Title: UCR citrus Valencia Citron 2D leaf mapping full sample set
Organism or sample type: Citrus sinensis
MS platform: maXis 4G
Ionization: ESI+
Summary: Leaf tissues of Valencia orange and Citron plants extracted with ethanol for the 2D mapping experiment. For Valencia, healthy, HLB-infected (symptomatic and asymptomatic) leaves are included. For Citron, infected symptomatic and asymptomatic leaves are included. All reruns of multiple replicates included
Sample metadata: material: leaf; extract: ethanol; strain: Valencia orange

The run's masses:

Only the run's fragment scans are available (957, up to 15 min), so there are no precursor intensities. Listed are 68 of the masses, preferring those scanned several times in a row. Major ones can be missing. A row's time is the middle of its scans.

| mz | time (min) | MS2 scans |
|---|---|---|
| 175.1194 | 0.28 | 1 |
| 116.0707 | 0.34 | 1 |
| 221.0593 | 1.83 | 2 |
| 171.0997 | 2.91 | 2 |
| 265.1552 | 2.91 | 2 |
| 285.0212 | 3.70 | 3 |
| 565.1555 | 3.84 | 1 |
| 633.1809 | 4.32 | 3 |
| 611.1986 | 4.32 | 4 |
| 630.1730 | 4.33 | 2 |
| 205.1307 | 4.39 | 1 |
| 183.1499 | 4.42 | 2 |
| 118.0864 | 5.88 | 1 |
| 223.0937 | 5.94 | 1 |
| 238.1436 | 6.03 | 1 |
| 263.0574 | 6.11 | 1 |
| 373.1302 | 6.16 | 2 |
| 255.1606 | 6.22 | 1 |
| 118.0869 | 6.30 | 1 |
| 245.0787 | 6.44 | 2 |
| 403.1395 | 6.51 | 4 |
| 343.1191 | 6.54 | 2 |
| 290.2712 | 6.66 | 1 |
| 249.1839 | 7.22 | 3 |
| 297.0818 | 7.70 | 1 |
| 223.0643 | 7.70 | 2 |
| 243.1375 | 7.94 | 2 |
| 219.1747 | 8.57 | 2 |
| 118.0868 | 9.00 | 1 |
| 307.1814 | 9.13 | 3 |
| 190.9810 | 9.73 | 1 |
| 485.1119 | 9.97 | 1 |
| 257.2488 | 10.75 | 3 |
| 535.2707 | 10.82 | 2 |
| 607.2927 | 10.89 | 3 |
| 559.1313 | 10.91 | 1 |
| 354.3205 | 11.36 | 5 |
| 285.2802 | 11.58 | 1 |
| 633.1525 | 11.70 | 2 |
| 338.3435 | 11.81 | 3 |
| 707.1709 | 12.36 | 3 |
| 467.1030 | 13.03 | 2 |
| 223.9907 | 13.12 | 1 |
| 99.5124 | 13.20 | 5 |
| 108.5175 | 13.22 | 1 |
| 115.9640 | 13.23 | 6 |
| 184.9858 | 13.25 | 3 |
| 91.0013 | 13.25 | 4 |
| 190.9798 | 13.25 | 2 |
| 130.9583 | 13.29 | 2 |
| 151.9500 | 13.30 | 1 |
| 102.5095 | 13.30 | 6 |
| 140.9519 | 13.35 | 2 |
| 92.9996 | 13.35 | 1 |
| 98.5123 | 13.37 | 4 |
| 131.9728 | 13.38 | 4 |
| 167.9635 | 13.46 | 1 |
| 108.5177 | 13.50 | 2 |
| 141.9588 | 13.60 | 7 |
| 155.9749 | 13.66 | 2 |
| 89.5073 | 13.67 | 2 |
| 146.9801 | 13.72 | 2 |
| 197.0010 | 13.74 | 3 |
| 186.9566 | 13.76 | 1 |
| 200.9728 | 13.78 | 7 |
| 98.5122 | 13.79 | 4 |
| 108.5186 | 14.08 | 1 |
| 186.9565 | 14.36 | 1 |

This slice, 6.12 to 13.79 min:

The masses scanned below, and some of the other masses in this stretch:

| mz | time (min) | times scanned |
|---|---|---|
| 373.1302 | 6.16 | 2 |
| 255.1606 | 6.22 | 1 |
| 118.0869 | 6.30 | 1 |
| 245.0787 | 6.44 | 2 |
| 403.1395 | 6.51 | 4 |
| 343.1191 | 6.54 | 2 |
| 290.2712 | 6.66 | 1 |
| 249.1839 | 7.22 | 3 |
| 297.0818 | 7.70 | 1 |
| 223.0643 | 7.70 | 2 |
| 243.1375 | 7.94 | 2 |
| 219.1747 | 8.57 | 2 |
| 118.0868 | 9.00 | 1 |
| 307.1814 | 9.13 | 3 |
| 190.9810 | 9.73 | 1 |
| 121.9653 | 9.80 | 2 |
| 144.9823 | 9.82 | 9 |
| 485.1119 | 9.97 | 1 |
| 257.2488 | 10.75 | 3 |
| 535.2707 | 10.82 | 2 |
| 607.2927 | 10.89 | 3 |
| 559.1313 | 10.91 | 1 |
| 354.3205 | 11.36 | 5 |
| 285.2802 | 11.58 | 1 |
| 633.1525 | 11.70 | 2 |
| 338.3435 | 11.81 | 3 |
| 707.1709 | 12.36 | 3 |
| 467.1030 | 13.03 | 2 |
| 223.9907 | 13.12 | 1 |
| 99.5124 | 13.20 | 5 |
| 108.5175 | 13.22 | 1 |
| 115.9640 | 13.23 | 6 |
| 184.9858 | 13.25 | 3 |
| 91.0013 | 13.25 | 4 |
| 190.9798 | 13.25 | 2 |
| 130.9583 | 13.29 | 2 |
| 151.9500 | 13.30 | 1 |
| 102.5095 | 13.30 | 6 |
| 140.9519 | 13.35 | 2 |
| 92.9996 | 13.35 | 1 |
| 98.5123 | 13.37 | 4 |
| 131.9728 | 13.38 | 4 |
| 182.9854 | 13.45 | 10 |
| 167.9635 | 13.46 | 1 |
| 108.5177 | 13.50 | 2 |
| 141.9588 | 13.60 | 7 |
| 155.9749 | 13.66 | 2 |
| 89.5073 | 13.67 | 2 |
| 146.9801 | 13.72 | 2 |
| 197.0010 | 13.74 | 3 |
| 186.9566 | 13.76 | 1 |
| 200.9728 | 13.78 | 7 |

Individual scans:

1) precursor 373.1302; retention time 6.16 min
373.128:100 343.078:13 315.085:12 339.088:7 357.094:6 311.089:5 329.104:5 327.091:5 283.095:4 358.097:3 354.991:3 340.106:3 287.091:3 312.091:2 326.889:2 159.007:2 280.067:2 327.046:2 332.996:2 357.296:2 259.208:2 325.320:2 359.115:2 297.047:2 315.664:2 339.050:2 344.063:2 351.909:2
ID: Ion C20H21O7+, likely [M+H]+ of C20H20O7; structure open.

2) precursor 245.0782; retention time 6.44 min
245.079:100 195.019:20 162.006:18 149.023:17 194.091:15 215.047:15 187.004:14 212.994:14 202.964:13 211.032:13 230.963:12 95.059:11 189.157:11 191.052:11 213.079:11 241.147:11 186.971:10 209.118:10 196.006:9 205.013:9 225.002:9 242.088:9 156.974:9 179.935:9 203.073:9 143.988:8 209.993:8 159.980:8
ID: Tentative composition C12H14NaO4+. Some main peaks are unassigned, so the spectrum may be mixed.

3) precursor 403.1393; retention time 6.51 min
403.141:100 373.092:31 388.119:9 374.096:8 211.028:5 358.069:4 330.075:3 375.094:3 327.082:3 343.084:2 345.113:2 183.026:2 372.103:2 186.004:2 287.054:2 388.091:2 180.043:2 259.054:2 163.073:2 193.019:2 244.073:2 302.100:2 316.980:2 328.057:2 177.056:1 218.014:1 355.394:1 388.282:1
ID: [M+H]+ of C21H22O8; a weak lead is Nobiletin, COc1ccc(-c2cc(=O)c3c(OC)c(OC)c(OC)c(OC)c3o2)cc1OC or something close to it. Likely class: Flavonoids.
Chance of each structure for C21H22O8 [M+H]+:
  Nobiletin, COc1ccc(-c2cc(=O)c3c(OC)c(OC)c(OC)c(OC)c3o2)cc1OC: 0.26
  COc1ccc(OC)c(-c2cc(=O)c3c(OC)c(OC)c(OC)c(OC)c3o2)c1: 0.08
  Hexamethylquercetagetin, COc1ccc(-c2oc3cc(OC)c(OC)c(OC)c3c(=O)c2OC)cc1OC: 0.03
  something else: 0.63
Fragment ions:
  403.141 C21H23O8+ (precursor)
  373.092 C19H17O8+
  287.054 C15H11O6+

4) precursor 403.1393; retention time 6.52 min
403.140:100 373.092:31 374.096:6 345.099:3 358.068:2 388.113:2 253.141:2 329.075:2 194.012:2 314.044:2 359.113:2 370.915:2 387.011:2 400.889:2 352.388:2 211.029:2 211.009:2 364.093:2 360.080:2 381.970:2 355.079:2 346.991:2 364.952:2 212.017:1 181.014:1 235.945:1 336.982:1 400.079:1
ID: Ion C21H23O8+, likely [M+H]+ of C21H22O8; structure open. Likely class: Flavonoids.
Chance of each structure for C21H22O8 [M+H]+:
  Hexamethylquercetagetin, COc1ccc(-c2oc3cc(OC)c(OC)c(OC)c3c(=O)c2OC)cc1OC: 0.07
  Nobiletin, COc1ccc(-c2cc(=O)c3c(OC)c(OC)c(OC)c(OC)c3o2)cc1OC: 0.05
  COc1ccc(OC)c(-c2cc(=O)c3c(OC)c(OC)c(OC)c(OC)c3o2)c1: 0.04
  something else: 0.84
Fragment ions:
  403.140 C21H23O8+ (precursor)
  373.092 C19H17O8+
  359.113 C19H19O7+
  355.079 C19H15O7+
  181.014 C8H5O5+

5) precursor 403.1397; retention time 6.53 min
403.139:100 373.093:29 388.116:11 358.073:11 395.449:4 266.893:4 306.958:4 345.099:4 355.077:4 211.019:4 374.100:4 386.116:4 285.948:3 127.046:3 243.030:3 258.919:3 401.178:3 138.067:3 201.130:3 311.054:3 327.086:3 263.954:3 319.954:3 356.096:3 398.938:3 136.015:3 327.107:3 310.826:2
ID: Ion C21H23O8+, likely [M+H]+ of C21H22O8; structure open. Likely class: Flavonoids.
Chance of each structure for C21H22O8 [M+H]+:
  COc1ccc(OC)c(-c2cc(=O)c3c(OC)c(OC)c(OC)c(OC)c3o2)c1: 0.07
  Hexamethylquercetagetin, COc1ccc(-c2oc3cc(OC)c(OC)c(OC)c3c(=O)c2OC)cc1OC: 0.04
  something else: 0.89
Fragment ions:
  403.139 C21H23O8+ (precursor)
  373.093 C19H17O8+
  345.099 C18H17O7+
  327.107 C15H19O8+
  327.086 C18H15O6+
  243.030 C13H7O5+

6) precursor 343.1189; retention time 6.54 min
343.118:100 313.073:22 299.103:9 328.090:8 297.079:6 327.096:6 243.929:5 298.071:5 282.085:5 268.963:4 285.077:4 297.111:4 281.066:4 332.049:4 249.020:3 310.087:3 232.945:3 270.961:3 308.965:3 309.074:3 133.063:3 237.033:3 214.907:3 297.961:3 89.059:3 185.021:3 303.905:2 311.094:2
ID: Ion C19H19O6+, likely [M+H]+ of C19H18O6; structure open.

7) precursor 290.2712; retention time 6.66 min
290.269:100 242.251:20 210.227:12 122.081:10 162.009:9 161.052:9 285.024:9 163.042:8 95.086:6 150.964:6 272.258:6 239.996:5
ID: Unassigned.

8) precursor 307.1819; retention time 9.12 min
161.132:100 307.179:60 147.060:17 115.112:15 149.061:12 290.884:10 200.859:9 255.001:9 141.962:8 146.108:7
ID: The ion is C20H23N2O+. Likely class: Diazanaphthalenes.
Fragment ions:
  307.179 C20H23N2O+ (precursor)
  161.132 C12H17+
  115.112 C7H15O+

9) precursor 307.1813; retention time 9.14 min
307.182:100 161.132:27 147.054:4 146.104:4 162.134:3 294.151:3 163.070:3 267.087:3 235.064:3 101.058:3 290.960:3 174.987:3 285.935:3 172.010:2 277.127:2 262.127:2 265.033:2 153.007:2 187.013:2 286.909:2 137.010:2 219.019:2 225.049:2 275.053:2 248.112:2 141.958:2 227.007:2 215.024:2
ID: The ion is C20H23N2O+.
Fragment ions:
  307.182 C20H23N2O+ (precursor)
  161.132 C12H17+
  147.054 C8H7N2O+

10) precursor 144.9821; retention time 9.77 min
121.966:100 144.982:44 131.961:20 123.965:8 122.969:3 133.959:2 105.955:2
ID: Likely inorganic or metal-containing ion.

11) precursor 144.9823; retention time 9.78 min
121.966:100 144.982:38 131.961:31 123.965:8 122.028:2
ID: Likely inorganic or metal-containing ion.

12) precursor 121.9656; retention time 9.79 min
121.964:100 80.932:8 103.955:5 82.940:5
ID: Likely inorganic or metal-containing ion.

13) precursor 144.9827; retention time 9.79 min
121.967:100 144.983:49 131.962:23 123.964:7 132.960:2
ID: Tentative composition C5H2N2NaS+. This scan alone may not settle the call. Some main peaks are unassigned, so the spectrum may be mixed.

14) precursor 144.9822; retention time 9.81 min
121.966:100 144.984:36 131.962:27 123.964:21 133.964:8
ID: Likely inorganic or metal-containing ion.

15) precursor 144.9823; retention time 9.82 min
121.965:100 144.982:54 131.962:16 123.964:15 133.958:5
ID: Likely inorganic or metal-containing ion.

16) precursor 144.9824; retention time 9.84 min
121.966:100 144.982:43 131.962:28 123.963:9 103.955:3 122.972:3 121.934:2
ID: Likely inorganic or metal-containing ion.

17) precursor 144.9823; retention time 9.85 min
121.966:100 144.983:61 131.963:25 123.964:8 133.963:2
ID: Likely inorganic or metal-containing ion.

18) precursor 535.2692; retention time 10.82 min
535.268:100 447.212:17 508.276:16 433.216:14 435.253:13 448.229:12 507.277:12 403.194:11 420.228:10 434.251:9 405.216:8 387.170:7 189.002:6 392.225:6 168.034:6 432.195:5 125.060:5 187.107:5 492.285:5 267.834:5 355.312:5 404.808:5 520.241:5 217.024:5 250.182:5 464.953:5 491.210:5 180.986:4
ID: Unknown.

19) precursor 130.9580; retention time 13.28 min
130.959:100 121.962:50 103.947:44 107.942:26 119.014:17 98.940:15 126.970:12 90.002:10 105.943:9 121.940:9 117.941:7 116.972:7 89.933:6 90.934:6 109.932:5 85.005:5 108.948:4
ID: Likely inorganic or metal-containing ion.

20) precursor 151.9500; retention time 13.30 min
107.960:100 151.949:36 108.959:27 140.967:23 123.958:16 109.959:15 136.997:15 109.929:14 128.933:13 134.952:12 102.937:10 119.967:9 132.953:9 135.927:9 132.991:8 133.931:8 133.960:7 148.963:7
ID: Likely inorganic or metal-containing ion.

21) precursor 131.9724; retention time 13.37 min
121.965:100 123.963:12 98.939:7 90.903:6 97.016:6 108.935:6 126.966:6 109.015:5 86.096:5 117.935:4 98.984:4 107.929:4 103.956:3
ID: Likely inorganic or metal-containing ion.

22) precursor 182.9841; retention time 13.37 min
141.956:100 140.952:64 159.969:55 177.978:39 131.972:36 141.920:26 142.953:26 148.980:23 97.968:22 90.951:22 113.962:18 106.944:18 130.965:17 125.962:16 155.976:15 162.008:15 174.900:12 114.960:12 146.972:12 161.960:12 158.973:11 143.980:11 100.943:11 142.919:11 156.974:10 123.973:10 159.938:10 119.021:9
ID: Likely inorganic or metal-containing ion. This scan alone may not settle the call.

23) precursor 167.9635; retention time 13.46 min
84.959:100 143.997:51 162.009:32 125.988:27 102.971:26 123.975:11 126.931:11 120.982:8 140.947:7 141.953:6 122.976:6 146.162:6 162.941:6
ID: Likely inorganic or metal-containing ion.

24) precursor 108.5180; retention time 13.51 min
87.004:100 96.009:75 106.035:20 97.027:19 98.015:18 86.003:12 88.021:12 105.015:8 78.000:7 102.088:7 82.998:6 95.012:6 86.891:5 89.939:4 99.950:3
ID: No confident match or formula.

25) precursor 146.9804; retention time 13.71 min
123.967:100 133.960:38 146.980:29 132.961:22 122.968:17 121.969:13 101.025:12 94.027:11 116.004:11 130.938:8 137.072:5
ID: Likely inorganic or metal-containing ion.

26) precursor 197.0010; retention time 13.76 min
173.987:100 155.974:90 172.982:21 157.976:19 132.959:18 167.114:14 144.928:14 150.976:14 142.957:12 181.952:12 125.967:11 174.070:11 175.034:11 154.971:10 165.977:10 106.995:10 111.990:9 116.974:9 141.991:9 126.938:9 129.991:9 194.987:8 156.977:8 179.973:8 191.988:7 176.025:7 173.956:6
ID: Likely inorganic or metal-containing ion. This scan alone may not settle the call.

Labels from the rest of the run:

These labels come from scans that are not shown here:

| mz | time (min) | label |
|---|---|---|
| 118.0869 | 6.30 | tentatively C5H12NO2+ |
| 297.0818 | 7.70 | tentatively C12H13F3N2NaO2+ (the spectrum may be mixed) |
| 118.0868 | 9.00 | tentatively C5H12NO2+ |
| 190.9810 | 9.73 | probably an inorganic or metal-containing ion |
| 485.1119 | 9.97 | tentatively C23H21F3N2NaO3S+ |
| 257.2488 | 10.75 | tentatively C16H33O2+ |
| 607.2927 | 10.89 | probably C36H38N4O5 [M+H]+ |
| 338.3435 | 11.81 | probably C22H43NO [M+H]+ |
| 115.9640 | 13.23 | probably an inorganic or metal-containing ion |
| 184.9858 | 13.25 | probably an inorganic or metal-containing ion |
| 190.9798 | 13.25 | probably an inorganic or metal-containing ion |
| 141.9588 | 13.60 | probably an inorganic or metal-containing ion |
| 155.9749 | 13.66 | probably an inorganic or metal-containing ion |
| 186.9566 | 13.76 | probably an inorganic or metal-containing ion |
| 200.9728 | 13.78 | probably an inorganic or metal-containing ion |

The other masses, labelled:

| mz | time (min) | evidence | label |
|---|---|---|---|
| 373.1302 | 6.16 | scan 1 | probably C20H20O7 [M+H]+ |
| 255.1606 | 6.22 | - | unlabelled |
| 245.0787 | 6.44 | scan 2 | tentatively C12H14NaO4+ (the spectrum may be mixed) |
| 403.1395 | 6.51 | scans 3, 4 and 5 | tentatively Nobiletin or an isomer, C21H22O8 [M+H]+ |
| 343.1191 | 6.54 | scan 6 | probably C19H18O6 [M+H]+ |
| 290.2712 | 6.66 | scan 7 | unlabelled |
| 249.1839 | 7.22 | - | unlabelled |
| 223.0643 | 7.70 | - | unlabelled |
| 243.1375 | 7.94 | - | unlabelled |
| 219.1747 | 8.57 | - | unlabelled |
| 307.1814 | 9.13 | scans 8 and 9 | C20H23N2O+ |
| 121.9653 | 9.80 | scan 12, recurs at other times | probably an inorganic or metal-containing ion (perhaps background, or a peak's tail) |
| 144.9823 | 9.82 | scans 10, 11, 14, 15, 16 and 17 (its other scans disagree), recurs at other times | probably an inorganic or metal-containing ion (perhaps background, or a peak's tail) |
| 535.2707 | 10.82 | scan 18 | unlabelled |
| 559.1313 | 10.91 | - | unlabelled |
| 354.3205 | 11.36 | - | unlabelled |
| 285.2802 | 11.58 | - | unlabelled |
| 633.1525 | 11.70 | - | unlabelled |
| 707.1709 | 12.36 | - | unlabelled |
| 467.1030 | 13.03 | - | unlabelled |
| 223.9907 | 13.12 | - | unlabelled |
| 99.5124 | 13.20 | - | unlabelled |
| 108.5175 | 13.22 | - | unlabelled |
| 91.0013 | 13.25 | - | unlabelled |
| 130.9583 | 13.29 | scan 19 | probably an inorganic or metal-containing ion |
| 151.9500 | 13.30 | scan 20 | probably an inorganic or metal-containing ion |
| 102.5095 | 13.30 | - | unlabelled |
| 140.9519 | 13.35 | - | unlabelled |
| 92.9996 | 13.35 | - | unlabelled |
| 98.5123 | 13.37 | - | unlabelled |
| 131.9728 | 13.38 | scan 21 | probably an inorganic or metal-containing ion |
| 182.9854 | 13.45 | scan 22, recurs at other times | probably an inorganic or metal-containing ion (perhaps background, or a peak's tail) |
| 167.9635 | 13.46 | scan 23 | probably an inorganic or metal-containing ion |
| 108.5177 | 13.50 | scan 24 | unlabelled |
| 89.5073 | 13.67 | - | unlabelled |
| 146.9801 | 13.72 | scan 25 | probably an inorganic or metal-containing ion |
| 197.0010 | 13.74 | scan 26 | probably an inorganic or metal-containing ion |